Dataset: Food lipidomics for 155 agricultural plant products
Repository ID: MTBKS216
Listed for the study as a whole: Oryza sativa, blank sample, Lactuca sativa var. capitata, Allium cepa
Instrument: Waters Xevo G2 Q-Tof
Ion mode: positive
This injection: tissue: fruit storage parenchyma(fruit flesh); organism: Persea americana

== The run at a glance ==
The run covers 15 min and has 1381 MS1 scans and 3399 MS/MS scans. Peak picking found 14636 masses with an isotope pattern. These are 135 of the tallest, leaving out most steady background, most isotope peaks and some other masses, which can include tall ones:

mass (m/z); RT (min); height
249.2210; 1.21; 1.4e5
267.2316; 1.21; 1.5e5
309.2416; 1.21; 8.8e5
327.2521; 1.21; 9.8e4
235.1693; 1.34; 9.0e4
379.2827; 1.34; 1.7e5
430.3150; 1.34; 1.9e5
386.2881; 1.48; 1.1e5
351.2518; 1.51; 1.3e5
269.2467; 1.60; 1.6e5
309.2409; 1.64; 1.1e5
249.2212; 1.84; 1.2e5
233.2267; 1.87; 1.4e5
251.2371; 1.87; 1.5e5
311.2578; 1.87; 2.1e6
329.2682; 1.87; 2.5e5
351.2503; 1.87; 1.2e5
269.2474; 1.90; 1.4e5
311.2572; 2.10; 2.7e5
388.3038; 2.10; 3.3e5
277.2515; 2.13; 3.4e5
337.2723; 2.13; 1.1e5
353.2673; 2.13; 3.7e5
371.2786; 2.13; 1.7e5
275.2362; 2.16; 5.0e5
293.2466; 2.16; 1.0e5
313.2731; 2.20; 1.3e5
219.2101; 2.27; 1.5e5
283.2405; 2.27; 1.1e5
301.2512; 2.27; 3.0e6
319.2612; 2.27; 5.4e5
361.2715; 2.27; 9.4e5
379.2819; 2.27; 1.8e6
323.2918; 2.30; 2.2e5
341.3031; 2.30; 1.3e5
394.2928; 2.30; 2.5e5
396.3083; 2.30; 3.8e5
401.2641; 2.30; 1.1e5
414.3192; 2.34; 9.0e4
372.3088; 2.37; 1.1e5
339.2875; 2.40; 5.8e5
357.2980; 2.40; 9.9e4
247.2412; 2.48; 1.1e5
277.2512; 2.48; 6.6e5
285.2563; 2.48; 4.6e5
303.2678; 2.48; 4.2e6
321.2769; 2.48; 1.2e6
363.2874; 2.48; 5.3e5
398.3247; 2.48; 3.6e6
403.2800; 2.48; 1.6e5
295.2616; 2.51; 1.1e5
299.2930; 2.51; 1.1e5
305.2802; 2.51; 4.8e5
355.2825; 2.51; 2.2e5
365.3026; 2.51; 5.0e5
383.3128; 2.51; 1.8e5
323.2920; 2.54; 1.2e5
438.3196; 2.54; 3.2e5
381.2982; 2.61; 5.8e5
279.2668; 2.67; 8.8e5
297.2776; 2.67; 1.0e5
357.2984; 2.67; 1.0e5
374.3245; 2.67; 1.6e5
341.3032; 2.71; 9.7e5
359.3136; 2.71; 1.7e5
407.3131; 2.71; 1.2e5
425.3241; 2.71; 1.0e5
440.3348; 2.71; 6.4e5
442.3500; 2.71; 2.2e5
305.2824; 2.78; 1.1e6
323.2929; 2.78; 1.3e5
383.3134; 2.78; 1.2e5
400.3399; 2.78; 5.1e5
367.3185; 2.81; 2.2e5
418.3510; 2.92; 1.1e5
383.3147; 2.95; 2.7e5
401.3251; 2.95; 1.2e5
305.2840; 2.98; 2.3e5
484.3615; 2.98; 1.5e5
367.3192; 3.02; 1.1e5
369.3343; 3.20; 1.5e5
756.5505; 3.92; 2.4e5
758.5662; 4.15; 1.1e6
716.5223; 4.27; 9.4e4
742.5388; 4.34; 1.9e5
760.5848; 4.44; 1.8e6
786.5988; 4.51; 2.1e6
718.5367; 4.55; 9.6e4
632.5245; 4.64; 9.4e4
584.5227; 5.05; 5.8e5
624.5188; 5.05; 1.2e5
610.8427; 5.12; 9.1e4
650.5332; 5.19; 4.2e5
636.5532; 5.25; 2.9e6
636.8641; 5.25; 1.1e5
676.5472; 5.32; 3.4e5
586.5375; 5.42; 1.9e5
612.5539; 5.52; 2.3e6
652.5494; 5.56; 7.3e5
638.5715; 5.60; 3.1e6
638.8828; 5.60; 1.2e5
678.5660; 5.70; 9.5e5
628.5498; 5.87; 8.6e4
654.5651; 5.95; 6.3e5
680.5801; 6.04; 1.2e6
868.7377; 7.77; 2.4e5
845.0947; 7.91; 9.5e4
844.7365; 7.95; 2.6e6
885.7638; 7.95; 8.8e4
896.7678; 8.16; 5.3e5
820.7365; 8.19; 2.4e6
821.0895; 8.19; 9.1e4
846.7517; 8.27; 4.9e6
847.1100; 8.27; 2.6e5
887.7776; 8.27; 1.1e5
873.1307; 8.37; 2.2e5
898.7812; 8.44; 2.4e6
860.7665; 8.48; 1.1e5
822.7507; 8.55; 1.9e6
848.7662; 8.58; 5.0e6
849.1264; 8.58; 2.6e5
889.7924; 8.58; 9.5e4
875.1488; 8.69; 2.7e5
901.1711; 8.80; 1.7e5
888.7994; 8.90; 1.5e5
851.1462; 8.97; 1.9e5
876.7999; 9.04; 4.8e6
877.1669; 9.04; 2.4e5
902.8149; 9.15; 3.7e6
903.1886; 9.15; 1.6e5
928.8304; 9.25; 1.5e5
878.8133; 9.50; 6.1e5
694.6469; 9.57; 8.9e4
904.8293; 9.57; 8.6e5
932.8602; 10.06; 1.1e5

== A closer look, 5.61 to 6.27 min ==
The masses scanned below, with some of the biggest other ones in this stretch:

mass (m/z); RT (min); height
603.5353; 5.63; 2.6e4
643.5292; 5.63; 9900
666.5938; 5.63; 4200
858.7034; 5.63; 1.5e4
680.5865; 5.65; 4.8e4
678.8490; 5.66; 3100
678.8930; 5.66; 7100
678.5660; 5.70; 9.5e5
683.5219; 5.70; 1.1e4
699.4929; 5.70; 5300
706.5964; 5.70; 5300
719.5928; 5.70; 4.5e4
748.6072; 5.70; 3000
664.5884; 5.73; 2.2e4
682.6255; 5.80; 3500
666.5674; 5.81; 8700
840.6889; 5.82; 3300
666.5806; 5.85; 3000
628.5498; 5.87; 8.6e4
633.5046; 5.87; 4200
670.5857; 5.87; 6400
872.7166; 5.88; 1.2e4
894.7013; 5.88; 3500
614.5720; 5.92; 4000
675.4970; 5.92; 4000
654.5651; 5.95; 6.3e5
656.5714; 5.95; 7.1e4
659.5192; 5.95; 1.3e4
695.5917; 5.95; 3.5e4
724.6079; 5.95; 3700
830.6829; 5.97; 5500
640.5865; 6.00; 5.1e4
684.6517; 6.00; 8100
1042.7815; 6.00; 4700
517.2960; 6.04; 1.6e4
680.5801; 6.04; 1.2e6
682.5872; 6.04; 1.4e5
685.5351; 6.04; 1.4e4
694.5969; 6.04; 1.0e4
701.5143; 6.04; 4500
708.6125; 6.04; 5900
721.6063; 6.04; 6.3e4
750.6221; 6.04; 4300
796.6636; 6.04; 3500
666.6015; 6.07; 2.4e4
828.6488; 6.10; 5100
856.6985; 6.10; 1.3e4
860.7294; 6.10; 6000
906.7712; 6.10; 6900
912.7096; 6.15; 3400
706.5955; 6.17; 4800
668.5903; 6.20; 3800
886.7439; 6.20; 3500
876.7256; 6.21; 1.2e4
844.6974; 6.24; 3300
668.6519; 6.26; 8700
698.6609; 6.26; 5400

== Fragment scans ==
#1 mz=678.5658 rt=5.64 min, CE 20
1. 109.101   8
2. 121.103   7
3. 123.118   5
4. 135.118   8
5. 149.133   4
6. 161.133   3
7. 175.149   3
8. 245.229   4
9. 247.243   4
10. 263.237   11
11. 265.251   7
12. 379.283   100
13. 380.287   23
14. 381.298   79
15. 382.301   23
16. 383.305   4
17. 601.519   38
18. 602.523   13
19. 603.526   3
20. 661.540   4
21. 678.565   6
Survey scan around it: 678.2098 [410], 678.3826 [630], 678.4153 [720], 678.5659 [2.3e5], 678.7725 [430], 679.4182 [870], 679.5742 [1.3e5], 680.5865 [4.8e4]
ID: Tentative composition C41H76NO6+.
Annotated peaks: 109.101 C8H13+; 263.237 C18H31O+; 265.251 C18H33O+; 379.283 C23H39O4+; 381.298 C23H41O4+; 601.519 C39H69O4+ (C2H7NO2 lost); 661.540 C41H73O6+ (NH3 lost); 678.565 C41H76NO6+ precursor

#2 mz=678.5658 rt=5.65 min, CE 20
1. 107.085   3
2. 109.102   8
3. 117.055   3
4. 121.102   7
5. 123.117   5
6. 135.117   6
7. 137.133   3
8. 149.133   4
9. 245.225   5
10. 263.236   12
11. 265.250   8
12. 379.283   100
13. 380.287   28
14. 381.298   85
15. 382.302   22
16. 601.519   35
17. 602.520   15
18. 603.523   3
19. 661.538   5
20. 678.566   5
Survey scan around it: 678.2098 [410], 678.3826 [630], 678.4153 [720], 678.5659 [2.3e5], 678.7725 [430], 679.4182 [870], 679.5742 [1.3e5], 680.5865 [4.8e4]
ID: Tentative composition C41H76NO6+.
Annotated peaks: 109.102 C8H13+; 149.133 C11H17+; 245.225 C18H29+; 263.236 C18H31O+; 379.283 C23H39O4+; 381.298 C23H41O4+; 601.519 C39H69O4+ (C2H7NO2 lost); 661.538 C41H73O6+ (NH3 lost); 678.566 C41H76NO6+ precursor

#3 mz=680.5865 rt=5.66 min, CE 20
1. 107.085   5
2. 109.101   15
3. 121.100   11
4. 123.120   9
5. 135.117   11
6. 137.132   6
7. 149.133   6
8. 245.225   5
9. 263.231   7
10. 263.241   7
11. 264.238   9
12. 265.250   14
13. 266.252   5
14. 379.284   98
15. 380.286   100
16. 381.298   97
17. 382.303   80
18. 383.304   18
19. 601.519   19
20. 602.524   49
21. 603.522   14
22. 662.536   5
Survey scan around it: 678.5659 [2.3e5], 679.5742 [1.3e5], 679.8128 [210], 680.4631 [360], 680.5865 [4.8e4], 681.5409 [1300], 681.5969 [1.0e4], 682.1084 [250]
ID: Low-mass fragments fit 149.133 C11H17+, 137.132 C10H17+, 109.101 C8H13+.

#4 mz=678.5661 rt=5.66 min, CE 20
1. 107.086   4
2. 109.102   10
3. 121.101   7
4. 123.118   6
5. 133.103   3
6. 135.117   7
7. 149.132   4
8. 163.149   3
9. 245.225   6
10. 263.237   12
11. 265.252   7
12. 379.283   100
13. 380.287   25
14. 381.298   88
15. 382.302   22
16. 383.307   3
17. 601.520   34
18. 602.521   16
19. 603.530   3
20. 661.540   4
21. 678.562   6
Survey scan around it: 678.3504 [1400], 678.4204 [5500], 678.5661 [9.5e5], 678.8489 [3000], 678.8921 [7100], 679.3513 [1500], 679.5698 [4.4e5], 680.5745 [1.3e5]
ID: Tentative composition C41H76NO6+.
Annotated peaks: 109.102 C8H13+; 245.225 C18H29+; 263.237 C18H31O+; 265.252 C18H33O+; 379.283 C23H39O4+; 381.298 C23H41O4+; 601.520 C39H69O4+ (C2H7NO2 lost); 661.540 C41H73O6+ (NH3 lost); 678.562 C41H76NO6+ precursor

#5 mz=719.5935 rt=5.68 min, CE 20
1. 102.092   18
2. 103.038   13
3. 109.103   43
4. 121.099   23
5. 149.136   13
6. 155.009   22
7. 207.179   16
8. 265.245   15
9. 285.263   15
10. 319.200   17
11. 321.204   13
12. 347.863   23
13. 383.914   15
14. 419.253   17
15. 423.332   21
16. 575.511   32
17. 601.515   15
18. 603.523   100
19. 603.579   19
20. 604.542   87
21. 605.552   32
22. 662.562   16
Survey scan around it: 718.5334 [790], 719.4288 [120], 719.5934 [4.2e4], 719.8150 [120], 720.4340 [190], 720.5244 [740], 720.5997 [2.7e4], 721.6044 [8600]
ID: The ion is C43H79N2O6+. This ion alone may not settle the call.
Annotated peaks: 102.092 C5H12NO+; 103.038 C4H7O3+; 155.009 C5H3N2O4+; 319.200 C18H27N2O3+; 423.332 C25H45NO4+•; 603.523 C41H67N2O+; 603.579 C39H75N2O2+; 605.552 C39H73O4+; 662.562 C40H74N2O5+•

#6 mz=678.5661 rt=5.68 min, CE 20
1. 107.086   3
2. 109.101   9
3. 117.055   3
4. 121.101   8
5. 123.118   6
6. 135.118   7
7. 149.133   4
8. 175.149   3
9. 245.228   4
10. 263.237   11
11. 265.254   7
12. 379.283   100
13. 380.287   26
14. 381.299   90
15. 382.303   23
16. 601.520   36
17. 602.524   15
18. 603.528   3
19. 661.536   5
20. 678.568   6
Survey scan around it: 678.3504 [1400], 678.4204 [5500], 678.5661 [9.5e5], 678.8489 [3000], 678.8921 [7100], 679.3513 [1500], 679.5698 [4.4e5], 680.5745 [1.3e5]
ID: Tentative composition C41H76NO6+.
Annotated peaks: 109.101 C8H13+; 149.133 C11H17+; 263.237 C18H31O+; 265.254 C18H33O+; 379.283 C23H39O4+; 381.299 C23H41O4+; 601.520 C39H69O4+ (C2H7NO2 lost); 661.536 C41H73O6+ (NH3 lost); 678.568 C41H76NO6+ precursor

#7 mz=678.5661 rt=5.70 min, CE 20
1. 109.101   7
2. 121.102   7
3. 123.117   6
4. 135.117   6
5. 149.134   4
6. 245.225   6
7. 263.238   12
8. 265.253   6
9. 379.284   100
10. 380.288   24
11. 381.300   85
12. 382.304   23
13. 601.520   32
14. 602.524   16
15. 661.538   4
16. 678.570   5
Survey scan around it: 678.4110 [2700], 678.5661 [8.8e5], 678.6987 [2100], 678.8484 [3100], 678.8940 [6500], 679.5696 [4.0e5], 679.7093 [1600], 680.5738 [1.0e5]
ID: Tentative composition C41H76NO6+.
Annotated peaks: 109.101 C8H13+; 245.225 C18H29+; 263.238 C18H31O+; 265.253 C18H33O+; 379.284 C23H39O4+; 381.300 C23H41O4+; 601.520 C39H69O4+ (C2H7NO2 lost); 661.538 C41H73O6+ (NH3 lost); 678.570 C41H76NO6+ precursor

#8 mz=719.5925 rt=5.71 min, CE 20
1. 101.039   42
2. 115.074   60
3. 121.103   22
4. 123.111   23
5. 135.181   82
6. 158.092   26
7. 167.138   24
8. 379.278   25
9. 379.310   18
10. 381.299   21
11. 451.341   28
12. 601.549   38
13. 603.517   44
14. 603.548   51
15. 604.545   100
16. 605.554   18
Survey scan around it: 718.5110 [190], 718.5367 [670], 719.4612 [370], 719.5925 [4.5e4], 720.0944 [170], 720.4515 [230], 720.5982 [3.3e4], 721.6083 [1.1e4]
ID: The ion is C43H79N2O6+. This ion alone may not settle the call.
Annotated peaks: 101.039 C8H5+; 115.074 C6H11O2+; 379.310 C26H39N2+; 381.299 C23H41O4+; 451.341 C27H47O5+; 603.517 C42H67O2+; 603.548 C38H71N2O3+; 604.545 C42H70NO+

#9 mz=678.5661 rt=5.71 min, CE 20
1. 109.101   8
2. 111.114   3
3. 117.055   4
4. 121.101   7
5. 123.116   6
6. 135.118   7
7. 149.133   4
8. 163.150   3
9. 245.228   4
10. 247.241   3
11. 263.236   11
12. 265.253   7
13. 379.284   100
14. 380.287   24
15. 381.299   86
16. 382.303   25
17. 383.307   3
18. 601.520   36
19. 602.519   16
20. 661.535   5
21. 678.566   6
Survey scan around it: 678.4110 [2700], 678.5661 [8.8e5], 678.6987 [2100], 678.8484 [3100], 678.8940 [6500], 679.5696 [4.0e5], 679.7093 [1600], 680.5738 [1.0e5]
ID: Tentative composition C41H76NO6+.
Annotated peaks: 109.101 C8H13+; 263.236 C18H31O+; 265.253 C18H33O+; 379.284 C23H39O4+; 381.299 C23H41O4+; 601.520 C39H69O4+ (C2H7NO2 lost); 678.566 C41H76NO6+ precursor

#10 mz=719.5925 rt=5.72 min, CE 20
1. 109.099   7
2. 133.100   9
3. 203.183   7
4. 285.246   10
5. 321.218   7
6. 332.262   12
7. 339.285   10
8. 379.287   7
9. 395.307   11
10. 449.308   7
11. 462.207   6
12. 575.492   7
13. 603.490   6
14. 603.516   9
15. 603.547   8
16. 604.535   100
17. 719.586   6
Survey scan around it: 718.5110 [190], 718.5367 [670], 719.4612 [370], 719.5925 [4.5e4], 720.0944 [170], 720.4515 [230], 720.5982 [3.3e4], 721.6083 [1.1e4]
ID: The ion is C43H79N2O6+. This ion alone may not settle the call.
Annotated peaks: 321.218 C18H29N2O3+; 395.307 C26H39N2O+; 603.490 C40H63N2O2+; 603.516 C42H67O2+; 603.547 C38H71N2O3+; 719.586 C43H79N2O6+ precursor

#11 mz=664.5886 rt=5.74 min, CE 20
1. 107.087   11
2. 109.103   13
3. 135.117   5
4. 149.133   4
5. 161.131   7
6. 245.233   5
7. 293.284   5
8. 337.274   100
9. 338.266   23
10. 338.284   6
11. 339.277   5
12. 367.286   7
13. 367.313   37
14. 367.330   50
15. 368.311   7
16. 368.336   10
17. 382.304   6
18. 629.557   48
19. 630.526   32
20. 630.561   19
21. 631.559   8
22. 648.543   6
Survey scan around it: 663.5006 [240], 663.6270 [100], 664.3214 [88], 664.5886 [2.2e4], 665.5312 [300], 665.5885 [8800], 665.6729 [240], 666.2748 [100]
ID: The ion is C41H78NO5+. This scan alone may not settle the call.

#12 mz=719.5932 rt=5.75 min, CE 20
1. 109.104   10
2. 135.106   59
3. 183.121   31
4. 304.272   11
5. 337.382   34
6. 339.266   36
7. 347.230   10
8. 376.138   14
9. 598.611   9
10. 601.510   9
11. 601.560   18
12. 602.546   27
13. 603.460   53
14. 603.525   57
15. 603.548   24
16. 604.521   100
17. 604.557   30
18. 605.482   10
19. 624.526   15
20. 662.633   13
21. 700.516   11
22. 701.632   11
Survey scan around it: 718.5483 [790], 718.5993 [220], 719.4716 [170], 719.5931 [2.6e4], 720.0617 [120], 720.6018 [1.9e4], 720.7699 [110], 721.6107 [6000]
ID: The ion is C43H79N2O6+. This ion alone may not settle the call.
Annotated peaks: 337.382 C24H49+; 601.510 C41H65N2O+; 603.460 C37H63O6+; 603.525 C41H67N2O+; 603.548 C38H71N2O3+; 604.557 C38H72N2O3+•; 624.526 C40H68N2O3+•

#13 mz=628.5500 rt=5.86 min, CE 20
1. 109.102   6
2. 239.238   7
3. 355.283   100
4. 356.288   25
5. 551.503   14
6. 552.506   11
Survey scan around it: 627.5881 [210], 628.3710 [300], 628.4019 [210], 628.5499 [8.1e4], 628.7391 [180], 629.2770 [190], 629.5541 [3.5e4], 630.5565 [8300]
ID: Ion C37H74NO6+, likely [M+NH4]+ of C37H70O6; structure open.
Annotated peaks: 109.102 C8H13+; 239.238 C16H31O+; 355.283 C21H39O4+; 551.503 C35H67O4+ (C2H7NO2 lost)

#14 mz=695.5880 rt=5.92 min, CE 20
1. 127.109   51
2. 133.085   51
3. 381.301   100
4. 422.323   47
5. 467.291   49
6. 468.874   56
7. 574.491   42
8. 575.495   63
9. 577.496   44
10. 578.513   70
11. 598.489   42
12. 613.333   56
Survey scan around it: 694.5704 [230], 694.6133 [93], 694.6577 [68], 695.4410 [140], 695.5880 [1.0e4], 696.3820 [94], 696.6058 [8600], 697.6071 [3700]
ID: The ion is C41H79N2O6+. This ion alone may not settle the call.
Annotated peaks: 381.301 C23H41O4+; 575.495 C36H65NO4+•; 578.513 C36H68NO4+

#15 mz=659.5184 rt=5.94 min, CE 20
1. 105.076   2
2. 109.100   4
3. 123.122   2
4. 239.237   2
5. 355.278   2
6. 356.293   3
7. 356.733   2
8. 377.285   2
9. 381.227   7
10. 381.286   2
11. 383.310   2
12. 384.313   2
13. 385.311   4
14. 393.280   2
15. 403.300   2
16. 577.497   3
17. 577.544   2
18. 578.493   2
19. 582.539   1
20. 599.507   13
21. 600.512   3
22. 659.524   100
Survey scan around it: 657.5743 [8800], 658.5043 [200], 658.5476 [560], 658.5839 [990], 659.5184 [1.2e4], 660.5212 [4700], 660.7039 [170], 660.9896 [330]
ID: The ion is C39H72NaO6+. This ion alone may not settle the call.

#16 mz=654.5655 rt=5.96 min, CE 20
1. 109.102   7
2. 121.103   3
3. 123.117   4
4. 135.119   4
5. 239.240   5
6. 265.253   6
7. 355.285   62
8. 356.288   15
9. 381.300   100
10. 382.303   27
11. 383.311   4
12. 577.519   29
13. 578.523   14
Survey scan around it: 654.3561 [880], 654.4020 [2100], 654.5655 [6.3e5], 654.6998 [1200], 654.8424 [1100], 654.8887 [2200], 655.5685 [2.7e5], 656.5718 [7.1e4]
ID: Elutes with scan 15, and together they fit one molecule, C39H72O6, as [M+Na]+ there and [M+NH4]+ here. So this ion is probably C39H76NO6+.
Annotated peaks: 265.253 C18H33O+; 355.285 C21H39O4+; 381.300 C23H41O4+; 577.519 C37H69O4+ (C2H7NO2 lost)

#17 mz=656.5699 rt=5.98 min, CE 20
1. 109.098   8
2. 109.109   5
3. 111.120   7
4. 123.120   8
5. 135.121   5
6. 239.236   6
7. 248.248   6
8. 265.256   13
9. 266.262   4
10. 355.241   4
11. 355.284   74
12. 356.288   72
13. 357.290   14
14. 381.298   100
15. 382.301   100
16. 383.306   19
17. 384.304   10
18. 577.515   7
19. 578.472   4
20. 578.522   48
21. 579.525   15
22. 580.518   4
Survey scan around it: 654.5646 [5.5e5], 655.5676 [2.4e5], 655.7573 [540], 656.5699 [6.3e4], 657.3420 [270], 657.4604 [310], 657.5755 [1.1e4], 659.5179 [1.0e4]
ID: Tentative composition C39H76NO6+. The selected precursor is its M+2 isotope peak.

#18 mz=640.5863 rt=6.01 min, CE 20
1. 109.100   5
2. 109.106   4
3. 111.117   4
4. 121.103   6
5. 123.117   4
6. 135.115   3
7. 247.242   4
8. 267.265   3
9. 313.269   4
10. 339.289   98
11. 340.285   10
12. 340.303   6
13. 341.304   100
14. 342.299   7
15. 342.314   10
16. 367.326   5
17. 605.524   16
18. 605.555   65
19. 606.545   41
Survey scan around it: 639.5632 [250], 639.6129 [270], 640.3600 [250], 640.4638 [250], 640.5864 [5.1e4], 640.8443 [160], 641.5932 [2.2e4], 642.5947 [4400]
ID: The ion is C39H78NO5+.
Annotated peaks: 109.100 C8H13+; 247.242 C18H31+; 339.289 C21H39O3+; 340.285 C20H38NO3+; 341.304 C21H41O3+; 342.299 C20H40NO3+; 342.314 C24H40N+; 606.545 C38H72NO4+

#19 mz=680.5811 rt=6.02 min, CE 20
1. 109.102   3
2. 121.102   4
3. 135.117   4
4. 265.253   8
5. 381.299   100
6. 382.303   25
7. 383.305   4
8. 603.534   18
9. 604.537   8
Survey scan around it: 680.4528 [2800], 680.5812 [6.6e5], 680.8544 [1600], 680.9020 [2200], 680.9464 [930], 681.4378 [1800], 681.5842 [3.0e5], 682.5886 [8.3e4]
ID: Ion C41H78NO6+, likely [M+NH4]+ of C41H74O6; structure open. Likely class: Glycerolipids.
Annotated peaks: 265.253 C18H33O+; 381.299 C23H41O4+; 603.534 C39H71O4+ (C2H7NO2 lost)

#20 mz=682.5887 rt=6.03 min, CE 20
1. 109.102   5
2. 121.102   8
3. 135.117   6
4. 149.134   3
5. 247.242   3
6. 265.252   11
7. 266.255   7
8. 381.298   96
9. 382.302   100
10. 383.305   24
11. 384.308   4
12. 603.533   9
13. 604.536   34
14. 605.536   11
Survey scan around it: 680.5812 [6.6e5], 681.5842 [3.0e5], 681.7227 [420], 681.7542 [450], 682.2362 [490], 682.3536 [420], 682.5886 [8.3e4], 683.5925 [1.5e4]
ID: Tentative composition C41H78NO6+. The selected precursor is its M+2 isotope peak.

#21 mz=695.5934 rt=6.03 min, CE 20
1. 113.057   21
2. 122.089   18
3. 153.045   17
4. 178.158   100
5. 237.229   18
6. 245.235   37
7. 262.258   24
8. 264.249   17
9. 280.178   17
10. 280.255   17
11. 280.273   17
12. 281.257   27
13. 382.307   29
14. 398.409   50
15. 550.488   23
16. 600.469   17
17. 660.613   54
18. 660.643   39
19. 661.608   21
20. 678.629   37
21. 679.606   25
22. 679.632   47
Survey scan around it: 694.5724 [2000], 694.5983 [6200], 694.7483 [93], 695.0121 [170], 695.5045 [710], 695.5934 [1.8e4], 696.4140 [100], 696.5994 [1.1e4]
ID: The ion is C41H79N2O6+. This ion alone may not settle the call. Some main peaks are unassigned, so the spectrum may be mixed.

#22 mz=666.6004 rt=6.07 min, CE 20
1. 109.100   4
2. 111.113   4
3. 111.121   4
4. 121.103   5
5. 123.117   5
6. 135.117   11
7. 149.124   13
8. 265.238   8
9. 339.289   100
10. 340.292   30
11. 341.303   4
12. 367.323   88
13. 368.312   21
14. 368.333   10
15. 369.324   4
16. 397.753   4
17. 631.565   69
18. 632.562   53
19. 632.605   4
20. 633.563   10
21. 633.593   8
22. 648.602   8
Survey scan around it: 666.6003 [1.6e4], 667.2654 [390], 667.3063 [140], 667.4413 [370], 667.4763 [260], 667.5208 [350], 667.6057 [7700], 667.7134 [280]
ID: The ion is C41H80NO5+. Likely class: Glycerolipids.
Annotated peaks: 339.289 C21H39O3+; 367.323 C23H43O3+; 631.565 C41H75O4+ (H2O + NH3 lost); 632.562 C40H74NO4+

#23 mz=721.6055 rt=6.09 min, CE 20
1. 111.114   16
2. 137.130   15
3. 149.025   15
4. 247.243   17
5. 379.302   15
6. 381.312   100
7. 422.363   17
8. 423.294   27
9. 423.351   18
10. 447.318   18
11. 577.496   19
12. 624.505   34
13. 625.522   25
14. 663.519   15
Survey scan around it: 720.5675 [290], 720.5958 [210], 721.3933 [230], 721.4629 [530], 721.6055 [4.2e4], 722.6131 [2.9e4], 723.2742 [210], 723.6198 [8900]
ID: The ion is C43H81N2O6+. This ion alone may not settle the call.
Annotated peaks: 247.243 C18H31+; 379.302 C27H39O+; 381.312 C22H41N2O3+; 422.363 C26H48NO3+; 624.505 C36H68N2O6+•; 625.522 C41H69O4+

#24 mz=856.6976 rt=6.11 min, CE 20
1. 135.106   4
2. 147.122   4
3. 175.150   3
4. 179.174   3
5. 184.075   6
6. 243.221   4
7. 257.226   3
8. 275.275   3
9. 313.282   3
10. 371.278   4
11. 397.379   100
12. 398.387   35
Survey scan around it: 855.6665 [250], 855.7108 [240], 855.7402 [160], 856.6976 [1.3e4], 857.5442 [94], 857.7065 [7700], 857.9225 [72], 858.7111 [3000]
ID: The ion is C53H94NO7+. This scan alone may not settle the call.

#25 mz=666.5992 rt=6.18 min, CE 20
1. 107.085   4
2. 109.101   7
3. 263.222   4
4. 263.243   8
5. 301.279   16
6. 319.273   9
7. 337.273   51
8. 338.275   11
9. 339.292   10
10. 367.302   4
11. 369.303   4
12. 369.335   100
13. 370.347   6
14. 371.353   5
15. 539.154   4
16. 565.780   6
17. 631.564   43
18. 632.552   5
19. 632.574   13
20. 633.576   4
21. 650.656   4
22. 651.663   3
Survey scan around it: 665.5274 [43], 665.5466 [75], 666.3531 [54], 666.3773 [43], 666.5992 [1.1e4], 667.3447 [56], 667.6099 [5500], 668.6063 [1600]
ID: The fragments point to diacylglycerol: DG 18:2_20:0, C41H76O5, [M+NH4]+. Chain lengths come from the fragments; sn-positions and double-bond positions are open.
Annotated peaks: 109.101 C8H13+; 337.273 C21H37O3+; 369.335 C23H45O3+; 371.353 C23H47O3+; 631.564 C41H75O4+ (H2O + NH3 lost); 632.574 C41H76O4+•

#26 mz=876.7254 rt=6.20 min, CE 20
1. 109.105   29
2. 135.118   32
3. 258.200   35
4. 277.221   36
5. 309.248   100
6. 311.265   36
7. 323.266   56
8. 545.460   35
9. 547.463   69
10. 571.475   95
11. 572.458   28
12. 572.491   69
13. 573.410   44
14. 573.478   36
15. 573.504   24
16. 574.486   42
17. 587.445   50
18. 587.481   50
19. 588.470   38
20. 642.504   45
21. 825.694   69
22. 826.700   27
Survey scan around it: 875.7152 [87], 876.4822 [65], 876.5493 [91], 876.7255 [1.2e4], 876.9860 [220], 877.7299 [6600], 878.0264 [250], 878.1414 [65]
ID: The ion is C53H98NO8+. This scan alone may not settle the call.

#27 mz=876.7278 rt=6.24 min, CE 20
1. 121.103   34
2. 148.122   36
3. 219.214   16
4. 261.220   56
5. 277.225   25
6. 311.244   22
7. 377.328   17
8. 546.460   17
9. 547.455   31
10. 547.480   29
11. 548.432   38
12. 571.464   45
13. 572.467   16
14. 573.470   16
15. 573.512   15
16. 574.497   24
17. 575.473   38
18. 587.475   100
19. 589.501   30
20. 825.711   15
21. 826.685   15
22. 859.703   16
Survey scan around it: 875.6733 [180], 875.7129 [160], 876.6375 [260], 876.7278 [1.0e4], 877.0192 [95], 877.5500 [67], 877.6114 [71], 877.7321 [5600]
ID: The ion is C53H98NO8+. Likely class: Sphingolipids.
Annotated peaks: 261.220 C18H29O+; 547.455 C31H63O7+; 548.432 C33H58NO5+; 573.470 C33H65O7+; 574.497 C37H66O4+•; 589.501 C34H69O7+; 859.703 C53H95O8+ (NH3 lost)

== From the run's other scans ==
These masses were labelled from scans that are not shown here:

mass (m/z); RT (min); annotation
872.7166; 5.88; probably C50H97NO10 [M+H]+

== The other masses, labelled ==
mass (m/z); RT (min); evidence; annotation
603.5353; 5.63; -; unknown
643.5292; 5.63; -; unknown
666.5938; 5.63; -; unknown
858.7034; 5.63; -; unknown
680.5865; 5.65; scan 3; unknown
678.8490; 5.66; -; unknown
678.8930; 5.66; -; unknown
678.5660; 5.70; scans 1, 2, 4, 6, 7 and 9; tentatively C41H76NO6+, which with 683.5219 and 699.4929 fits [M+NH4]+ of C41H72O6
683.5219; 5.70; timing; probably [M+Na]+ of the molecule that gives 678.5660 (tentatively C41H72O6)
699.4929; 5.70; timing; probably [M+K]+ of the molecule that gives 678.5660 (tentatively C41H72O6)
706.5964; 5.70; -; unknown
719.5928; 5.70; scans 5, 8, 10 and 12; probably C43H79N2O6+
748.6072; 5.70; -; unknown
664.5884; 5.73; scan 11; probably C41H78NO5+
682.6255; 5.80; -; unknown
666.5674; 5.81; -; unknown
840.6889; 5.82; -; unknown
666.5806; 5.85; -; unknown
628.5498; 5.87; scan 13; probably C37H70O6 [M+NH4]+
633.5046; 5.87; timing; probably [M+Na]+ of the molecule that gives 628.5498 (C37H70O6)
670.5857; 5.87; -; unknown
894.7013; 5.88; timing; probably [M+Na]+ of the molecule that gives 872.7166 (C50H97NO10)
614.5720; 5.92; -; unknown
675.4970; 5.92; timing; probably [M+K]+ of the molecule that gives 654.5651 (C39H72O6)
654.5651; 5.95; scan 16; probably C39H72O6 [M+NH4]+
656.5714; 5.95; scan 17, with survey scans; probably an isotope peak of 654.5651
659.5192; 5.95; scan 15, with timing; probably [M+Na]+ of the molecule that gives 654.5651 (C39H72O6)
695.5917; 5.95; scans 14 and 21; probably C41H79N2O6+
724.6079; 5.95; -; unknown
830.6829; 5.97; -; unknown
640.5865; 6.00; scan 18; C39H78NO5+
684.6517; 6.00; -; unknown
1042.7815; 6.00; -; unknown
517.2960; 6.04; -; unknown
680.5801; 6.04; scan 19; probably C41H74O6 [M+NH4]+
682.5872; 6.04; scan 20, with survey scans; probably an isotope peak of 680.5801
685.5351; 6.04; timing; probably [M+Na]+ of the molecule that gives 680.5801 (C41H74O6)
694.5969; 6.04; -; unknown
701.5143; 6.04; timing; probably [M+K]+ of the molecule that gives 680.5801 (C41H74O6)
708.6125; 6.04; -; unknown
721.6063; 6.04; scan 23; probably C43H81N2O6+
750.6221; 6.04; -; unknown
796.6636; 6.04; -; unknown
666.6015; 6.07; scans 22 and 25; DG 18:2_20:0, C41H76O5 [M+NH4]+
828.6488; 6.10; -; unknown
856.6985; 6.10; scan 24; probably C53H94NO7+
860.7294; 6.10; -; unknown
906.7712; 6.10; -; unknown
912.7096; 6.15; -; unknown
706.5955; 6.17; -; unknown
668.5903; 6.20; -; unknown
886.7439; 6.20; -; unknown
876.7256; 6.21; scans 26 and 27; probably C53H98NO8+
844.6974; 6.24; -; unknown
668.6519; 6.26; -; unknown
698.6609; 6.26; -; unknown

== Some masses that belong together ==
- At 5.70 min, 3 masses probably come from one molecule, C41H72O6: 678.5660 [M+NH4]+, 683.5219 [M+Na]+ and 699.4929 [M+K]+.
- At 5.87 min, 2 masses probably come from one molecule, C37H70O6: 628.5498 [M+NH4]+ and 633.5046 [M+Na]+.
- At 5.88 min, 2 masses probably come from one molecule, C50H97NO10: 872.7166 [M+H]+ and 894.7013 [M+Na]+.
- At 5.95 min, 3 masses probably come from one molecule, C39H72O6: 654.5651 [M+NH4]+, 659.5192 [M+Na]+ and 675.4970 [M+K]+.
- At 6.04 min, 3 masses probably come from one molecule, C41H74O6: 680.5801 [M+NH4]+, 685.5351 [M+Na]+ and 701.5143 [M+K]+.